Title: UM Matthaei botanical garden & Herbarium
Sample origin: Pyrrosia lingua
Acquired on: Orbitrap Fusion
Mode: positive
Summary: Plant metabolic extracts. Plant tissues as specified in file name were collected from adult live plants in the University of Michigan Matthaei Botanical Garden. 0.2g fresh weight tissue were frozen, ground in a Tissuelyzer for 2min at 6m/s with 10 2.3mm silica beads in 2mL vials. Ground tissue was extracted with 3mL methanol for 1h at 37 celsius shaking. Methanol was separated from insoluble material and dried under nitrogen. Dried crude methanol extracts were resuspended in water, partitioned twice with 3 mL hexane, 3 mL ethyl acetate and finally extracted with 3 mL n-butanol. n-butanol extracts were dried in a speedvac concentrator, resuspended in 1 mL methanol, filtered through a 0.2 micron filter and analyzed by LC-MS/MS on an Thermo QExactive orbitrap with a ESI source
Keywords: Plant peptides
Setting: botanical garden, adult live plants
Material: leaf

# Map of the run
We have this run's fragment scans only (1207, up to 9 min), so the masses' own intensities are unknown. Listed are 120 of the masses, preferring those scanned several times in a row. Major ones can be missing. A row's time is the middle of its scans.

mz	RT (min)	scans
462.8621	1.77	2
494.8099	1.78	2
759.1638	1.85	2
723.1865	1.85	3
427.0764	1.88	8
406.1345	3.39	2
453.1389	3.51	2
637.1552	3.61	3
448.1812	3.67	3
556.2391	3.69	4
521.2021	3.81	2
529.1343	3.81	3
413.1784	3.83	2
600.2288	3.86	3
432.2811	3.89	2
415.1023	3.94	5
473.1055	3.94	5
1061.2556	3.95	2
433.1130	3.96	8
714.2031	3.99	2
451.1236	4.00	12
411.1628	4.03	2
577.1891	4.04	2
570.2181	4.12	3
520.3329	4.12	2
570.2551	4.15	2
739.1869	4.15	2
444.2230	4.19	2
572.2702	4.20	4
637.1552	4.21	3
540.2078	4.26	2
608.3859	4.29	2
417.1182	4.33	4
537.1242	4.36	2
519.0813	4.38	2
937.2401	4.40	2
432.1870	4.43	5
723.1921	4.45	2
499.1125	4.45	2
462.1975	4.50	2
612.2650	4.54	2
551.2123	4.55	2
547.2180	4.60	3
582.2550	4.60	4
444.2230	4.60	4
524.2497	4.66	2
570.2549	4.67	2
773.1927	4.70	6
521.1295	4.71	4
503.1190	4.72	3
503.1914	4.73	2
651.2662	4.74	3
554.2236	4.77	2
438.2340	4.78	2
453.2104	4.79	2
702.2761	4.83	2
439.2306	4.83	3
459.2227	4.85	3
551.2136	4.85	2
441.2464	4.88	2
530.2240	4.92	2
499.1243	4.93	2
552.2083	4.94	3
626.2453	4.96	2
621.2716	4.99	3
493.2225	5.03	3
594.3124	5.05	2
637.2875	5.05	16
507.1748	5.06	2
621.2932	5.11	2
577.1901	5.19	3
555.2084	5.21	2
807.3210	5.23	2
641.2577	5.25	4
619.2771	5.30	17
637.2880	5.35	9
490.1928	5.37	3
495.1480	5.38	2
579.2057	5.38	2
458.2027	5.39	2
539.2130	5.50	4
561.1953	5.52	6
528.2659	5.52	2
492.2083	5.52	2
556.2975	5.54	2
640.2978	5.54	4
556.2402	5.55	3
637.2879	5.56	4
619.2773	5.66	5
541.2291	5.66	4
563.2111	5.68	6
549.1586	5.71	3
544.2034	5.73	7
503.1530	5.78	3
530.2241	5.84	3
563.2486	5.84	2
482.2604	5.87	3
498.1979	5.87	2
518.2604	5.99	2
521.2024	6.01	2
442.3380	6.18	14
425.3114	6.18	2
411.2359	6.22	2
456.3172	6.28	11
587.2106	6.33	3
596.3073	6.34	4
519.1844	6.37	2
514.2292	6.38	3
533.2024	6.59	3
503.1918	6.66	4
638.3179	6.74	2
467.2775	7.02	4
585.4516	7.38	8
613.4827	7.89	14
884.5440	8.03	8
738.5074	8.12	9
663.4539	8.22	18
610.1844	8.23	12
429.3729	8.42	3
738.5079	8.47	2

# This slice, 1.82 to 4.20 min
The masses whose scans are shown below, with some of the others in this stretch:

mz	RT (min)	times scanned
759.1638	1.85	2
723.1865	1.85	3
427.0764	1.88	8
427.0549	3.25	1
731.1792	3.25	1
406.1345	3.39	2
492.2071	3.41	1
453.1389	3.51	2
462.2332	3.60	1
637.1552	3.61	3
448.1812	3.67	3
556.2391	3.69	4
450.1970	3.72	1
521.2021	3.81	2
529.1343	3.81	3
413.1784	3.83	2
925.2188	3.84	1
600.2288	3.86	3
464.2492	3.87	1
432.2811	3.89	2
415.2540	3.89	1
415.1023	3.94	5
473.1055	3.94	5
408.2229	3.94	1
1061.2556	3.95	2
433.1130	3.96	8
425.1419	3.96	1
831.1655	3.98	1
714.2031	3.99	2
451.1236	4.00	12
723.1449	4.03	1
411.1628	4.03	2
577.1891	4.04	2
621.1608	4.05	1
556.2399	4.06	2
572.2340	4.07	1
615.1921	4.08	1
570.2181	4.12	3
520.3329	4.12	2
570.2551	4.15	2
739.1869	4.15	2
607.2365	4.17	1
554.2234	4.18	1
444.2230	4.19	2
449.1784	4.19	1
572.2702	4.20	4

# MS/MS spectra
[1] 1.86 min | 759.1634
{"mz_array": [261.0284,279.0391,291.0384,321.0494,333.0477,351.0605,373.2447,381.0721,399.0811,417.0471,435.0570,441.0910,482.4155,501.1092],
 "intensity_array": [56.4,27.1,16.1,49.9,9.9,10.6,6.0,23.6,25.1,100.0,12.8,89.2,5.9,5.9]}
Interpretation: Best formula C22H39N4O21PS as [M+H]+; not identified further.

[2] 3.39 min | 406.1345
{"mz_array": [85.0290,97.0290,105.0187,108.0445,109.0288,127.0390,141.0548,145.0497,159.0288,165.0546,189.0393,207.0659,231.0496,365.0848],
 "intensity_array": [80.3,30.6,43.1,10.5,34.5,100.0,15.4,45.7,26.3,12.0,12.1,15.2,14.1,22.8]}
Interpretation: C16H24NO11+; most likely C16H20O11 as [M+NH4]+. No structure assigned. Class: Organooxygen compounds.
Structure candidates for C16H20O11 [M+NH4]+, most likely first: COc1cc(OC2OC(COC(=O)CC(=O)O)C(O)C(O)C2O)ccc1O (in silico): 13%; none of these: 87%
Peak assignments: m/z 231.0496 C9H11O7+; m/z 207.0659 C11H11O4+; m/z 189.0393 C7H9O6+; m/z 165.0546 C9H9O3+; m/z 159.0288 C6H7O5+; m/z 145.0497 C6H9O4+; m/z 141.0548 C7H9O3+; m/z 127.0390 C6H7O3+; m/z 109.0288 C6H5O2+; m/z 105.0187 C3H5O4+; m/z 97.0290 C5H5O2+; m/z 85.0290 C4H5O2+

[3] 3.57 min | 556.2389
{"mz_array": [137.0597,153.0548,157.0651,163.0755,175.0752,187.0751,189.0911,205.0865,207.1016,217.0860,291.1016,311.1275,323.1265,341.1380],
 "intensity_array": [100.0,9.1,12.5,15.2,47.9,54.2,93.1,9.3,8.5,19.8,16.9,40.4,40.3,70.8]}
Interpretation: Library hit: COc1cc(C(O)C2COC(c3ccc(OC4OC(CO)C(O)C(O)C4O)c(OC)c3)C2CO)ccc1O; C26H34O12; [M+NH4]+. Isomers are not excluded.
Peak assignments: m/z 291.1016 C19H15O3+; m/z 217.0860 C13H13O3+; m/z 207.1016 C12H15O3+; m/z 205.0865 C12H13O3+; m/z 189.0911 C12H13O2+; m/z 187.0751 C12H11O2+; m/z 175.0752 C11H11O2+; m/z 163.0755 C10H11O2+; m/z 157.0651 C11H9O+; m/z 153.0548 C8H9O3+; m/z 137.0597 C8H9O2+

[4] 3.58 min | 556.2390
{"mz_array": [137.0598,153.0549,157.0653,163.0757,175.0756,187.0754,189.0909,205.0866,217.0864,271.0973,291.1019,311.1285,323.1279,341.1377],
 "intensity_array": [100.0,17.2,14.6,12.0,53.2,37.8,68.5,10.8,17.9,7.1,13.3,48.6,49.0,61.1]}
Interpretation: [M+NH4]+ of C26H34O12; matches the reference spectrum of COc1cc(C(O)C2COC(c3ccc(OC4OC(CO)C(O)C(O)C4O)c(OC)c3)C2CO)ccc1O. Isomers are not excluded.
Peak assignments: m/z 291.1019 C19H15O3+; m/z 271.0973 C16H15O4+; m/z 217.0864 C13H13O3+; m/z 205.0866 C12H13O3+; m/z 189.0909 C12H13O2+; m/z 187.0754 C12H11O2+; m/z 175.0756 C11H11O2+; m/z 163.0757 C10H11O2+; m/z 157.0653 C11H9O+; m/z 153.0549 C8H9O3+; m/z 137.0598 C8H9O2+

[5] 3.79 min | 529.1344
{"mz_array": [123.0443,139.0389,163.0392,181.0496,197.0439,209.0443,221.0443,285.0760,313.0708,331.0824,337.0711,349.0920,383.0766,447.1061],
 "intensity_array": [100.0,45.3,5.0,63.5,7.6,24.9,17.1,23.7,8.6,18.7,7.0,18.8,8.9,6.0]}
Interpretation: Ion formula C26H25O12+; adduct and structure open.
Peak assignments: m/z 383.0766 C20H15O8+; m/z 349.0920 C17H17O8+; m/z 337.0711 C19H13O6+; m/z 331.0824 C17H15O7+; m/z 313.0708 C17H13O6+; m/z 285.0760 C16H13O5+; m/z 221.0443 C11H9O5+; m/z 209.0443 C10H9O5+; m/z 197.0439 C9H9O5+; m/z 181.0496 C9H9O4+; m/z 163.0392 C9H7O3+; m/z 139.0389 C7H7O3+; m/z 123.0443 C7H7O2+

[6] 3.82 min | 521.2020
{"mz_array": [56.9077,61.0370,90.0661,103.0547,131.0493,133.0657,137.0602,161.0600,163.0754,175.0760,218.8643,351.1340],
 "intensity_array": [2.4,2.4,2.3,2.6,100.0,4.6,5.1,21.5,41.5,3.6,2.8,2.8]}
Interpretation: Ion formula C26H33O11+; adduct and structure open.
Peak assignments: m/z 163.0754 C10H11O2+; m/z 161.0600 C10H9O2+; m/z 137.0602 C8H9O2+; m/z 133.0657 C9H9O+; m/z 131.0493 C9H7O+

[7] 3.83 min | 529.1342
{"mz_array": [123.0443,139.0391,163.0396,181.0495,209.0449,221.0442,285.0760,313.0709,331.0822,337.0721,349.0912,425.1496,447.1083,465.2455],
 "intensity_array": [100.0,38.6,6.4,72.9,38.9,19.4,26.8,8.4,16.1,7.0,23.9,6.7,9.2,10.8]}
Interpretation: Ion formula C26H25O12+; adduct and structure open.
Peak assignments: m/z 447.1083 C25H19O8+; m/z 349.0912 C17H17O8+; m/z 337.0721 C19H13O6+; m/z 331.0822 C17H15O7+; m/z 313.0709 C17H13O6+; m/z 285.0760 C16H13O5+; m/z 221.0442 C11H9O5+; m/z 209.0449 C10H9O5+; m/z 181.0495 C9H9O4+; m/z 163.0396 C9H7O3+; m/z 139.0391 C7H7O3+; m/z 123.0443 C7H7O2+

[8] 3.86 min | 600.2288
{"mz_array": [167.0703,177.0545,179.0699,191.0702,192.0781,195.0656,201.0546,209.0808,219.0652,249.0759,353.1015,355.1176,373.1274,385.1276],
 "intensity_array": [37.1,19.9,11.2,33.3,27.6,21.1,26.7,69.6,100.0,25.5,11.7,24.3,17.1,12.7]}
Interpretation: C27H38NO14+; most likely C27H34O14 as [M+NH4]+. No structure assigned.
Peak assignments: m/z 373.1274 C20H21O7+; m/z 249.0759 C13H13O5+; m/z 219.0652 C12H11O4+; m/z 209.0808 C11H13O4+; m/z 201.0546 C12H9O3+; m/z 195.0656 C10H11O4+; m/z 192.0781 C11H12O3+•; m/z 191.0702 C11H11O3+; m/z 179.0699 C10H11O3+; m/z 177.0545 C10H9O3+; m/z 167.0703 C9H11O3+

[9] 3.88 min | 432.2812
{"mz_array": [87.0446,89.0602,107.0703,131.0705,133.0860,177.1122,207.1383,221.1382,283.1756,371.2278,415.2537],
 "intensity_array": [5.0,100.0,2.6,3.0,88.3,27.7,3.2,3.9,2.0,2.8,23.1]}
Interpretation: Likely Nonaethylene glycol, OCCOCCOCCOCCOCCOCCOCCOCCOCCO (C18H38O10, [M+NH4]+).
Structure candidates for C18H38O10 [M+NH4]+, most likely first: Nonaethylene glycol, OCCOCCOCCOCCOCCOCCOCCOCCOCCO: 88%; none of these: 12%
Peak assignments: m/z 415.2537 C18H39O10+ (loss of NH3); m/z 177.1122 C8H17O4+ (piece *CCOCCOCCOCCO); m/z 133.0860 C6H13O3+ (piece *CCOCCOCCO); m/z 89.0602 C4H9O2+ (piece *CCOCCO); m/z 87.0446 C4H7O2+

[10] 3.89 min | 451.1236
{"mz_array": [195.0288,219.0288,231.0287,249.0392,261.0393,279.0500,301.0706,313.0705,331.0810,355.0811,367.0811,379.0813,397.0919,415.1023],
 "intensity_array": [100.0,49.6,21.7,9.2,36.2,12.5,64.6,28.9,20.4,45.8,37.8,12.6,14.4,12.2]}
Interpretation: Formula C21H22O11, ion [M+H]+. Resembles 2-(3,4-dihydroxyphenyl)-5,7-dihydroxy-6-[3,4,5-trihydroxy-6-(hydroxymethyl)oxan-2-yl]-2,3-dihydrochromen-4-one (O=C1CC(c2ccc(O)c(O)c2)Oc2cc(O)c(C3OC(CO)C(O)C(O)C3O)c(O)c21) but not peak for peak; possibly an isomer.
Peak assignments: m/z 415.1023 C21H19O9+ (loss of 2 H2O); m/z 397.0919 C21H17O8+ (loss of 3 H2O); m/z 379.0813 C21H15O7+; m/z 367.0811 C20H15O7+; m/z 355.0811 C19H15O7+; m/z 331.0810 C17H15O7+; m/z 313.0705 C17H13O6+; m/z 301.0706 C16H13O6+; m/z 279.0500 C13H11O7+; m/z 261.0393 C13H9O6+; m/z 249.0392 C12H9O6+; m/z 231.0287 C12H7O5+; m/z 219.0288 C11H7O5+; m/z 195.0288 C9H7O5+

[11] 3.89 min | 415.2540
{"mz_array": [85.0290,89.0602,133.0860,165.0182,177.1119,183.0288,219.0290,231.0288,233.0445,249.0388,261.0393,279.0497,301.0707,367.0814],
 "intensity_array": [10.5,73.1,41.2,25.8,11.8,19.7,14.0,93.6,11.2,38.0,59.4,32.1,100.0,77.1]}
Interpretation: Elutes with scan 9, and together they fit one molecule, C18H38O10, as [M+NH4]+ there and [M+H]+ here. So this ion is probably C18H39O10+.

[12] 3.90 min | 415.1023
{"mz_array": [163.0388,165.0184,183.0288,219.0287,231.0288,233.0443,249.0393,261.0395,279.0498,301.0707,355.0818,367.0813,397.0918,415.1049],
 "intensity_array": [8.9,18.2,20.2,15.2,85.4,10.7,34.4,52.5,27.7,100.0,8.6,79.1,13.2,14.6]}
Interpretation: Comes out with scan 10, and the two masses fit one molecule, C21H22O11, as [M+H]+ there and [M+H-2H2O]+ here. So this ion is probably C21H19O9+.
Peak assignments: m/z 415.1049 C21H19O9+ (precursor); m/z 397.0918 C21H17O8+ (loss of H2O); m/z 367.0813 C20H15O7+ (loss of CH4O2); m/z 355.0818 C19H15O7+ (loss of C2H4O2); m/z 301.0707 C16H13O6+; m/z 279.0498 C13H11O7+; m/z 261.0395 C13H9O6+; m/z 249.0393 C12H9O6+; m/z 233.0443 C12H9O5+; m/z 231.0288 C12H7O5+; m/z 219.0287 C11H7O5+; m/z 183.0288 C8H7O5+; m/z 165.0184 C8H5O4+; m/z 163.0388 C9H7O3+

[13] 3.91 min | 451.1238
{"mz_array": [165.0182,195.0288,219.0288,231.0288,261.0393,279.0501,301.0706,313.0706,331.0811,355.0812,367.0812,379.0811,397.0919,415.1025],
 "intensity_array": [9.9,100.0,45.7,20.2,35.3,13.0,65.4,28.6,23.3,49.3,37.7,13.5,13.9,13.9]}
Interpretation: [M+H]+, C21H22O11, c1(O)ccc(C2CC(=O)c3c(cc(O)c(C4OC(CO)C(O)C(O)C4O)c3O)O2)cc1O, 2-(3,4-dihydroxyphenyl)-5,7-dihydroxy-6-[3,4,5-trihydroxy-6-(hydroxymethyl)oxan-2-yl]-2,3-dihydrochromen-4-one [level 2]. Class: Phenylpropanoids and polyketides > Flavonoids.
Peak assignments: m/z 415.1025 C21H19O9+ (loss of 2 H2O); m/z 397.0919 C21H17O8+ (loss of 3 H2O); m/z 379.0811 C21H15O7+; m/z 367.0812 C20H15O7+; m/z 355.0812 C19H15O7+; m/z 331.0811 C17H15O7+; m/z 313.0706 C17H13O6+; m/z 301.0706 C16H13O6+; m/z 279.0501 C13H11O7+; m/z 261.0393 C13H9O6+; m/z 231.0288 C12H7O5+; m/z 219.0288 C11H7O5+; m/z 195.0288 C9H7O5+; m/z 165.0182 C8H5O4+

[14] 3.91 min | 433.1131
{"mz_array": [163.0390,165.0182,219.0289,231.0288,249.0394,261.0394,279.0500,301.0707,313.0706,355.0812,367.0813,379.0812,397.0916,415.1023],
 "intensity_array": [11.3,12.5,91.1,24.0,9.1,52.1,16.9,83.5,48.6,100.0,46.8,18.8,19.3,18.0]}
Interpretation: Comes out with scan 13, and together they fit one molecule, C21H22O11, as [M+H]+ there and [M+H-H2O]+ here. Going by this scan only: Likely O=C1CC(c2ccc(O)c(O)c2)Oc2cc(O)c(C3OC(CO)C(O)C(O)C3O)c(O)c21 or a close isomer (C21H22O11, [M+H-H2O]+).
Structure candidates for C21H22O11 [M+H-H2O]+, most likely first: O=C1CC(c2ccc(O)c(O)c2)Oc2cc(O)c(C3OC(CO)C(O)C(O)C3O)c(O)c21: 12%; O=C1CC(c2cc(O)cc(O)c2)Oc2cc(O)c(C3OC(CO)C(O)C(O)C3O)c(O)c21 (in silico): 5%; none of these: 83%
Peak assignments: m/z 415.1023 C21H19O9+ (loss of H2O); m/z 397.0916 C21H17O8+ (loss of 2 H2O); m/z 379.0812 C21H15O7+ (loss of 3 H2O); m/z 367.0813 C20H15O7+; m/z 355.0812 C19H15O7+ (loss of C2H6O3); m/z 313.0706 C17H13O6+; m/z 301.0707 C16H13O6+; m/z 279.0500 C13H11O7+; m/z 261.0394 C13H9O6+; m/z 249.0394 C12H9O6+; m/z 231.0288 C12H7O5+; m/z 219.0289 C11H7O5+; m/z 165.0182 C8H5O4+; m/z 163.0390 C9H7O3+

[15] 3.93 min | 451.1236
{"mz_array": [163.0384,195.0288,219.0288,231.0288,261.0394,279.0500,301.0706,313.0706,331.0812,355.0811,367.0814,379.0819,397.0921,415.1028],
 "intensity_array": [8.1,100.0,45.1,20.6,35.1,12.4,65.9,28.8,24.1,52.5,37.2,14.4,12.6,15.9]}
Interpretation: Formula C21H22O11, ion [M+H]+. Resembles 2-(3,4-dihydroxyphenyl)-5,7-dihydroxy-6-[3,4,5-trihydroxy-6-(hydroxymethyl)oxan-2-yl]-2,3-dihydrochromen-4-one (O=C1CC(c2ccc(O)c(O)c2)Oc2cc(O)c(C3OC(CO)C(O)C(O)C3O)c(O)c21) but not peak for peak; possibly an isomer.
Peak assignments: m/z 415.1028 C21H19O9+ (loss of 2 H2O); m/z 397.0921 C21H17O8+ (loss of 3 H2O); m/z 379.0819 C21H15O7+; m/z 367.0814 C20H15O7+; m/z 355.0811 C19H15O7+; m/z 331.0812 C17H15O7+; m/z 313.0706 C17H13O6+; m/z 301.0706 C16H13O6+; m/z 279.0500 C13H11O7+; m/z 261.0394 C13H9O6+; m/z 231.0288 C12H7O5+; m/z 219.0288 C11H7O5+; m/z 195.0288 C9H7O5+; m/z 163.0384 C9H7O3+

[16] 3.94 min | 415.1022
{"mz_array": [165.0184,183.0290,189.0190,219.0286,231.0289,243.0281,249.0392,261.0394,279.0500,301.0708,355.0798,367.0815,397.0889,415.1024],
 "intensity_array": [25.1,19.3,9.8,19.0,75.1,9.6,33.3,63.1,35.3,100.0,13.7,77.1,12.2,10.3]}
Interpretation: Elutes with scan 13, and together they fit one molecule, C21H22O11, as [M+H]+ there and [M+H-2H2O]+ here. The ion is then C21H19O9+.
Peak assignments: m/z 415.1024 C21H19O9+ (precursor); m/z 367.0815 C20H15O7+ (loss of CH4O2); m/z 301.0708 C16H13O6+; m/z 279.0500 C13H11O7+; m/z 261.0394 C13H9O6+; m/z 249.0392 C12H9O6+; m/z 231.0289 C12H7O5+; m/z 219.0286 C11H7O5+; m/z 183.0290 C8H7O5+; m/z 165.0184 C8H5O4+

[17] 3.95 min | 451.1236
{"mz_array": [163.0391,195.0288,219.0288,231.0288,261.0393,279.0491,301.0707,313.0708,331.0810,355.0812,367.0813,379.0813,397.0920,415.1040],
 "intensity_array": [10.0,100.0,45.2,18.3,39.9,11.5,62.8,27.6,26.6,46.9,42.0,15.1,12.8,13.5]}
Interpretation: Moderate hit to 2-(3,4-dihydroxyphenyl)-5,7-dihydroxy-6-[3,4,5-trihydroxy-6-(hydroxymethyl)oxan-2-yl]-2,3-dihydrochromen-4-one, O=C1CC(c2ccc(O)c(O)c2)Oc2cc(O)c(C3OC(CO)C(O)C(O)C3O)c(O)c21; C21H22O11 as [M+H]+. The formula is firmer than the structure.
Peak assignments: m/z 415.1040 C21H19O9+ (loss of 2 H2O); m/z 397.0920 C21H17O8+ (loss of 3 H2O); m/z 379.0813 C21H15O7+; m/z 367.0813 C20H15O7+; m/z 355.0812 C19H15O7+; m/z 331.0810 C17H15O7+; m/z 313.0708 C17H13O6+; m/z 301.0707 C16H13O6+; m/z 261.0393 C13H9O6+; m/z 231.0288 C12H7O5+; m/z 219.0288 C11H7O5+; m/z 195.0288 C9H7O5+; m/z 163.0391 C9H7O3+

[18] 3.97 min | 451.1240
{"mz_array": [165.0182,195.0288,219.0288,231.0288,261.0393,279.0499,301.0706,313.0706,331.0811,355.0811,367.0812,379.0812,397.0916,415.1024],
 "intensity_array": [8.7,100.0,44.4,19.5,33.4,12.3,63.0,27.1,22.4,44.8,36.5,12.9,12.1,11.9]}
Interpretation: Neutral formula C21H22O11 ([M+H]+); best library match 2-(3,4-dihydroxyphenyl)-5,7-dihydroxy-6-[3,4,5-trihydroxy-6-(hydroxymethyl)oxan-2-yl]-2,3-dihydrochromen-4-one, SMILES O=C1CC(c2ccc(O)c(O)c2)Oc2cc(O)c(C3OC(CO)C(O)C(O)C3O)c(O)c21.
Peak assignments: m/z 415.1024 C21H19O9+ (loss of 2 H2O); m/z 397.0916 C21H17O8+ (loss of 3 H2O); m/z 379.0812 C21H15O7+; m/z 367.0812 C20H15O7+; m/z 355.0811 C19H15O7+; m/z 331.0811 C17H15O7+; m/z 313.0706 C17H13O6+; m/z 301.0706 C16H13O6+; m/z 279.0499 C13H11O7+; m/z 261.0393 C13H9O6+; m/z 231.0288 C12H7O5+; m/z 219.0288 C11H7O5+; m/z 195.0288 C9H7O5+; m/z 165.0182 C8H5O4+

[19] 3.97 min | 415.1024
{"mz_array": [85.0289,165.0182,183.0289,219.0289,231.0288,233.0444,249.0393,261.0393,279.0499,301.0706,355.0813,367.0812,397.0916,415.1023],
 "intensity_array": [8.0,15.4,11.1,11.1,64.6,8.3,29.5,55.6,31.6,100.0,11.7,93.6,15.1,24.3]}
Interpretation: Comes out with scan 13, and the two masses fit one molecule, C21H22O11, as [M+H]+ there and [M+H-2H2O]+ here. So this ion is probably C21H19O9+.
Peak assignments: m/z 415.1023 C21H19O9+ (precursor); m/z 397.0916 C21H17O8+ (loss of H2O); m/z 367.0812 C20H15O7+ (loss of CH4O2); m/z 355.0813 C19H15O7+ (loss of C2H4O2); m/z 301.0706 C16H13O6+; m/z 279.0499 C13H11O7+; m/z 261.0393 C13H9O6+; m/z 249.0393 C12H9O6+; m/z 233.0444 C12H9O5+; m/z 231.0288 C12H7O5+; m/z 219.0289 C11H7O5+; m/z 183.0289 C8H7O5+; m/z 165.0182 C8H5O4+; m/z 85.0289 C4H5O2+

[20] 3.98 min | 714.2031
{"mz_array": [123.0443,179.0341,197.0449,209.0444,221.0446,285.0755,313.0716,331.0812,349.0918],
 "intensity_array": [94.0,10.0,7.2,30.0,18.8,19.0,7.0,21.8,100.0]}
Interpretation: Candidate ion formulas, none certain: C34H36NO16+, score 0.77. The first would be C34H32O16 as [M+NH4]+. Under C34H36NO16+: assigned ions: 349.0918 C17H17O8+, 331.0812 C17H15O7+, 313.0716 C17H13O6+, 285.0755 C16H13O5+, 221.0446 C11H9O5+, 209.0444 C10H9O5+, 197.0449 C9H9O5+, 179.0341 C9H7O4+, 123.0443 C7H7O2+.

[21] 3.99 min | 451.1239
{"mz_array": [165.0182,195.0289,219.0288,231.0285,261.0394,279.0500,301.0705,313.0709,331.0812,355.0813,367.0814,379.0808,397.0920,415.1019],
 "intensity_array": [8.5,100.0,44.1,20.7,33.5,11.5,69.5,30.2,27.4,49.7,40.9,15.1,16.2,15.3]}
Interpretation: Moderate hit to 2-(3,4-dihydroxyphenyl)-5,7-dihydroxy-6-[3,4,5-trihydroxy-6-(hydroxymethyl)oxan-2-yl]-2,3-dihydrochromen-4-one, O=C1CC(c2ccc(O)c(O)c2)Oc2cc(O)c(C3OC(CO)C(O)C(O)C3O)c(O)c21; C21H22O11 as [M+H]+. The formula is firmer than the structure. Class: Phenylpropanoids and polyketides > Flavonoids.
Peak assignments: m/z 415.1019 C21H19O9+ (loss of 2 H2O); m/z 397.0920 C21H17O8+ (loss of 3 H2O); m/z 379.0808 C21H15O7+; m/z 367.0814 C20H15O7+; m/z 355.0813 C19H15O7+; m/z 331.0812 C17H15O7+; m/z 313.0709 C17H13O6+; m/z 301.0705 C16H13O6+; m/z 279.0500 C13H11O7+; m/z 261.0394 C13H9O6+; m/z 231.0285 C12H7O5+; m/z 219.0288 C11H7O5+; m/z 195.0289 C9H7O5+; m/z 165.0182 C8H5O4+

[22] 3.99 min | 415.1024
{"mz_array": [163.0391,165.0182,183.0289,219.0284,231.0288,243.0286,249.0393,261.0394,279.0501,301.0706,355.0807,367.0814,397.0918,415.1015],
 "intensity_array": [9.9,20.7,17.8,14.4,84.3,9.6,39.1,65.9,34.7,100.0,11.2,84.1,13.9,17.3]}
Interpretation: Comes out with scan 13, and the two masses fit one molecule, C21H22O11, as [M+H]+ there and [M+H-2H2O]+ here. The ion is then C21H19O9+.
Peak assignments: m/z 415.1015 C21H19O9+ (precursor); m/z 397.0918 C21H17O8+ (loss of H2O); m/z 367.0814 C20H15O7+ (loss of CH4O2); m/z 355.0807 C19H15O7+ (loss of C2H4O2); m/z 301.0706 C16H13O6+; m/z 279.0501 C13H11O7+; m/z 261.0394 C13H9O6+; m/z 249.0393 C12H9O6+; m/z 243.0286 C13H7O5+; m/z 231.0288 C12H7O5+; m/z 219.0284 C11H7O5+; m/z 183.0289 C8H7O5+; m/z 165.0182 C8H5O4+; m/z 163.0391 C9H7O3+

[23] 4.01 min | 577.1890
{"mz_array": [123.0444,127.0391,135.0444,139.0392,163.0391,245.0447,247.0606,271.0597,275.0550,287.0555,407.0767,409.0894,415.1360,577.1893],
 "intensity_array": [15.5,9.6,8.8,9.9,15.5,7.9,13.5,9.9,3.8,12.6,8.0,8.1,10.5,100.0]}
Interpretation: C26H34NaO13+; most likely C26H34O13 as [M+Na]+. No structure assigned.
Peak assignments: m/z 577.1893 C26H34NaO13+ (precursor); m/z 415.1360 C20H24NaO8+; m/z 287.0555 C15H11O6+; m/z 275.0550 C14H11O6+; m/z 271.0597 C15H11O5+; m/z 247.0606 C13H11O5+; m/z 245.0447 C13H9O5+; m/z 163.0391 C9H7O3+; m/z 139.0392 C7H7O3+; m/z 135.0444 C8H7O2+; m/z 127.0391 C6H7O3+; m/z 123.0444 C7H7O2+

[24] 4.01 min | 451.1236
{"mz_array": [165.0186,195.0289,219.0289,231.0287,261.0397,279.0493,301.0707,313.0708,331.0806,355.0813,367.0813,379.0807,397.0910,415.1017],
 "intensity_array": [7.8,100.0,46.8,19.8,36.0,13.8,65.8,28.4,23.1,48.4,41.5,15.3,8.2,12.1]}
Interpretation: C21H22O11, [M+H]+: 2-(3,4-dihydroxyphenyl)-5,7-dihydroxy-6-[3,4,5-trihydroxy-6-(hydroxymethyl)oxan-2-yl]-2,3-dihydrochromen-4-one or an isomer (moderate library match). O=C1CC(c2ccc(O)c(O)c2)Oc2cc(O)c(C3OC(CO)C(O)C(O)C3O)c(O)c21.
Peak assignments: m/z 415.1017 C21H19O9+ (loss of 2 H2O); m/z 379.0807 C21H15O7+; m/z 367.0813 C20H15O7+; m/z 355.0813 C19H15O7+; m/z 331.0806 C17H15O7+; m/z 313.0708 C17H13O6+; m/z 301.0707 C16H13O6+; m/z 261.0397 C13H9O6+; m/z 231.0287 C12H7O5+; m/z 219.0289 C11H7O5+; m/z 195.0289 C9H7O5+; m/z 165.0186 C8H5O4+

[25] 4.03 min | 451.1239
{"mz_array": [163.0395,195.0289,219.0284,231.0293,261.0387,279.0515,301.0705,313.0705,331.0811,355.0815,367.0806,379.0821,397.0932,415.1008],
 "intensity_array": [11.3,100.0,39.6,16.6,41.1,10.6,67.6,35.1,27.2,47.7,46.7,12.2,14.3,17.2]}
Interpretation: Tentative: 2-(3,4-dihydroxyphenyl)-5,7-dihydroxy-6-[3,4,5-trihydroxy-6-(hydroxymethyl)oxan-2-yl]-2,3-dihydrochromen-4-one (C21H22O11, [M+H]+), O=C1CC(c2ccc(O)c(O)c2)Oc2cc(O)c(C3OC(CO)C(O)C(O)C3O)c(O)c21, or a close isomer. Compound class: Phenylpropanoids and polyketides / Flavonoids.
Peak assignments: m/z 397.0932 C21H17O8+ (loss of 3 H2O); m/z 379.0821 C21H15O7+; m/z 367.0806 C20H15O7+; m/z 355.0815 C19H15O7+; m/z 331.0811 C17H15O7+; m/z 313.0705 C17H13O6+; m/z 301.0705 C16H13O6+; m/z 279.0515 C13H11O7+; m/z 231.0293 C12H7O5+; m/z 219.0284 C11H7O5+; m/z 195.0289 C9H7O5+; m/z 163.0395 C9H7O3+

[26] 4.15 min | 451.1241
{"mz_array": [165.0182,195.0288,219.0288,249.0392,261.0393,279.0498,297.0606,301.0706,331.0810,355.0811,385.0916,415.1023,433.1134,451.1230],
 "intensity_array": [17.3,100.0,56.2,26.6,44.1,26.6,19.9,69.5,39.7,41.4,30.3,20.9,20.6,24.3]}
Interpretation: C21H22O11, [M+H]+: 2-(3,4-dihydroxyphenyl)-5,7-dihydroxy-6-[3,4,5-trihydroxy-6-(hydroxymethyl)oxan-2-yl]-2,3-dihydrochromen-4-one or an isomer (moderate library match). c1c(C2CC(=O)c3c(cc(O)c(C4OC(CO)C(O)C(O)C4O)c3O)O2)ccc(O)c1O.
Peak assignments: m/z 451.1230 C21H23O11+ (precursor); m/z 433.1134 C21H21O10+ (loss of H2O); m/z 415.1023 C21H19O9+ (loss of 2 H2O); m/z 385.0916 C20H17O8+; m/z 355.0811 C19H15O7+; m/z 331.0810 C17H15O7+; m/z 301.0706 C16H13O6+; m/z 279.0498 C13H11O7+; m/z 261.0393 C13H9O6+; m/z 249.0392 C12H9O6+; m/z 219.0288 C11H7O5+; m/z 195.0288 C9H7O5+; m/z 165.0182 C8H5O4+

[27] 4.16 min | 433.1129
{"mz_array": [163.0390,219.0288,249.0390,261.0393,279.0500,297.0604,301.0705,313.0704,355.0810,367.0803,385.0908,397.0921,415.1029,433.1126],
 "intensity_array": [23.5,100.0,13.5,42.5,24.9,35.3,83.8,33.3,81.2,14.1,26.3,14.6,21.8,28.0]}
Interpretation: This mass peaks at the same time as that of scan 13, and together they fit one molecule, C21H22O11, as [M+H]+ there and [M+H-H2O]+ here. That would make the ion C21H21O10+.
Peak assignments: m/z 433.1126 C21H21O10+ (precursor); m/z 415.1029 C21H19O9+ (loss of H2O); m/z 397.0921 C21H17O8+ (loss of 2 H2O); m/z 355.0810 C19H15O7+ (loss of C2H6O3); m/z 313.0704 C17H13O6+; m/z 301.0705 C16H13O6+; m/z 297.0604 C13H13O8+; m/z 279.0500 C13H11O7+; m/z 261.0393 C13H9O6+; m/z 249.0390 C12H9O6+; m/z 219.0288 C11H7O5+; m/z 163.0390 C9H7O3+

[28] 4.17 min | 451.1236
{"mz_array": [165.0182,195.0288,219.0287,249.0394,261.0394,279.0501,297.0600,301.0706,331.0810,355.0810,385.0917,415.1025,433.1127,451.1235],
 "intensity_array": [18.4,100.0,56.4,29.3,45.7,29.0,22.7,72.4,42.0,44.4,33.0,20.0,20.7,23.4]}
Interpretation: C21H22O11, [M+H]+: 2-(3,4-dihydroxyphenyl)-5,7-dihydroxy-6-[3,4,5-trihydroxy-6-(hydroxymethyl)oxan-2-yl]-2,3-dihydrochromen-4-one or an isomer (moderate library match). O=C1CC(c2ccc(O)c(O)c2)Oc2cc(O)c(C3OC(CO)C(O)C(O)C3O)c(O)c21.
Peak assignments: m/z 451.1235 C21H23O11+ (precursor); m/z 433.1127 C21H21O10+ (loss of H2O); m/z 415.1025 C21H19O9+ (loss of 2 H2O); m/z 385.0917 C20H17O8+; m/z 355.0810 C19H15O7+; m/z 331.0810 C17H15O7+; m/z 301.0706 C16H13O6+; m/z 279.0501 C13H11O7+; m/z 261.0394 C13H9O6+; m/z 249.0394 C12H9O6+; m/z 219.0287 C11H7O5+; m/z 195.0288 C9H7O5+; m/z 165.0182 C8H5O4+

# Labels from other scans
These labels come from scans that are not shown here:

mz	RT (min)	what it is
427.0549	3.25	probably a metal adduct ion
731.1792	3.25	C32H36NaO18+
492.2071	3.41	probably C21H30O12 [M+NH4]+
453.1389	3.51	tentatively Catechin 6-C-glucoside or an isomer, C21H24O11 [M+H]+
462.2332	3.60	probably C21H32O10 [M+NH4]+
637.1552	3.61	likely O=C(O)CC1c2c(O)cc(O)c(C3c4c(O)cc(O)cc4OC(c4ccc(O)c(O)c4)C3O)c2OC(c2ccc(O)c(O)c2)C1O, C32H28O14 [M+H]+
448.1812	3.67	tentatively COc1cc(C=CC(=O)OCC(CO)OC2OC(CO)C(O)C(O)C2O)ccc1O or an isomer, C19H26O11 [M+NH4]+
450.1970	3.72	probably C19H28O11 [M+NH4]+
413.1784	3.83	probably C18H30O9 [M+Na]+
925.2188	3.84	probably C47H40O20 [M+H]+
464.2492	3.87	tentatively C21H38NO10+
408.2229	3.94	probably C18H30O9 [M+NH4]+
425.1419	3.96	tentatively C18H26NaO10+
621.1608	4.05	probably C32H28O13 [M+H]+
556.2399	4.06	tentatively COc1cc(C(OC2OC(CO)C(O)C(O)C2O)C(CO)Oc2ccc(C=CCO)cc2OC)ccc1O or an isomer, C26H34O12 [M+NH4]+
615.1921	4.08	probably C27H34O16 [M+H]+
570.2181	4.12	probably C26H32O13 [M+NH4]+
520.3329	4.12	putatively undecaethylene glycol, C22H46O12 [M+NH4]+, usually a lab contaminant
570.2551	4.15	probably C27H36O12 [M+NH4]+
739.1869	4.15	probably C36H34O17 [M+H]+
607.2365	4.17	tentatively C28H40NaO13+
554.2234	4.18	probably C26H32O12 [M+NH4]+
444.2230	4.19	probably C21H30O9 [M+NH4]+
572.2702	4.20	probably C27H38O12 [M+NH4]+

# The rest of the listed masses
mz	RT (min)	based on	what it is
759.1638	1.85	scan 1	probably C22H39N4O21PS [M+H]+
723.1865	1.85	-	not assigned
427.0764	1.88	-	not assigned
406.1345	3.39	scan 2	probably C16H20O11 [M+NH4]+
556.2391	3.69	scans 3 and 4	putatively COc1cc(C(O)C2COC(c3ccc(OC4OC(CO)C(O)C(O)C4O)c(OC)c3)C2CO)ccc1O or an isomer, C26H34O12 [M+NH4]+
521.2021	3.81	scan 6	C26H33O11+
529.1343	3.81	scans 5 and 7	C26H25O12+
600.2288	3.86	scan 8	probably C27H34O14 [M+NH4]+
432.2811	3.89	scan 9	likely Nonaethylene glycol, C18H38O10 [M+NH4]+, usually a lab contaminant
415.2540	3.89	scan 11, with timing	probably [M+H]+ of the molecule that gives 432.2811 (likely Nonaethylene glycol), usually a lab contaminant
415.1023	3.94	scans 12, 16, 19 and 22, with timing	probably [M+H-2H2O]+ of the molecule that gives 451.1236 (C21H22O11)
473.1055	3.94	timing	probably [M+Na]+ of the molecule that gives 451.1236 (C21H22O11)
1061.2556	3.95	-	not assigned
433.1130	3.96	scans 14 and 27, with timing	likely O=C1CC(c2ccc(O)c(O)c2)Oc2cc(O)c(C3OC(CO)C(O)C(O)C3O)c(O)c21 or an isomer, C21H22O11 [M+H-H2O]+, though it may just be [M+H-H2O]+ of the molecule that gives 451.1236 (C21H22O11)
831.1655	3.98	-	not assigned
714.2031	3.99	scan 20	not assigned
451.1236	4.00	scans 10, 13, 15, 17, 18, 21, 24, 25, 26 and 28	putatively 2-(3,4-dihydroxyphenyl)-5,7-dihydroxy-6-[3,4,5-trihydroxy-6-(hydroxymethyl)oxan-2-yl]-2,3-dihydrochromen-4-one, C21H22O11 [M+H]+
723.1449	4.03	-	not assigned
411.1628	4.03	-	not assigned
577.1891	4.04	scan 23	probably C26H34O13 [M+Na]+
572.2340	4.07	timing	probably [M+NH4]+ of the molecule that gives 577.1891 (C26H34O13)
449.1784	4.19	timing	probably [M+Na]+ of the molecule that gives 444.2230 (C21H30O9)

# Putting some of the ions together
- At 3.89 min, 2 masses probably come from one molecule, likely Nonaethylene glycol (C18H38O10), usually a lab contaminant: 432.2811 [M+NH4]+ and 415.2540 [M+H]+.
- At 4.00 min, 3 masses probably come from one molecule, putatively 2-(3,4-dihydroxyphenyl)-5,7-dihydroxy-6-[3,4,5-trihydroxy-6-(hydroxymethyl)oxan-2-yl]-2,3-dihydrochromen-4-one (C21H22O11): 451.1236 [M+H]+, 473.1055 [M+Na]+ and 415.1023 [M+H-2H2O]+.
- At 4.04 min, 2 masses probably come from one molecule, C26H34O13: 577.1891 [M+Na]+ and 572.2340 [M+NH4]+.
- At 4.19 min, 2 masses probably come from one molecule, C21H30O9: 444.2230 [M+NH4]+ and 449.1784 [M+Na]+.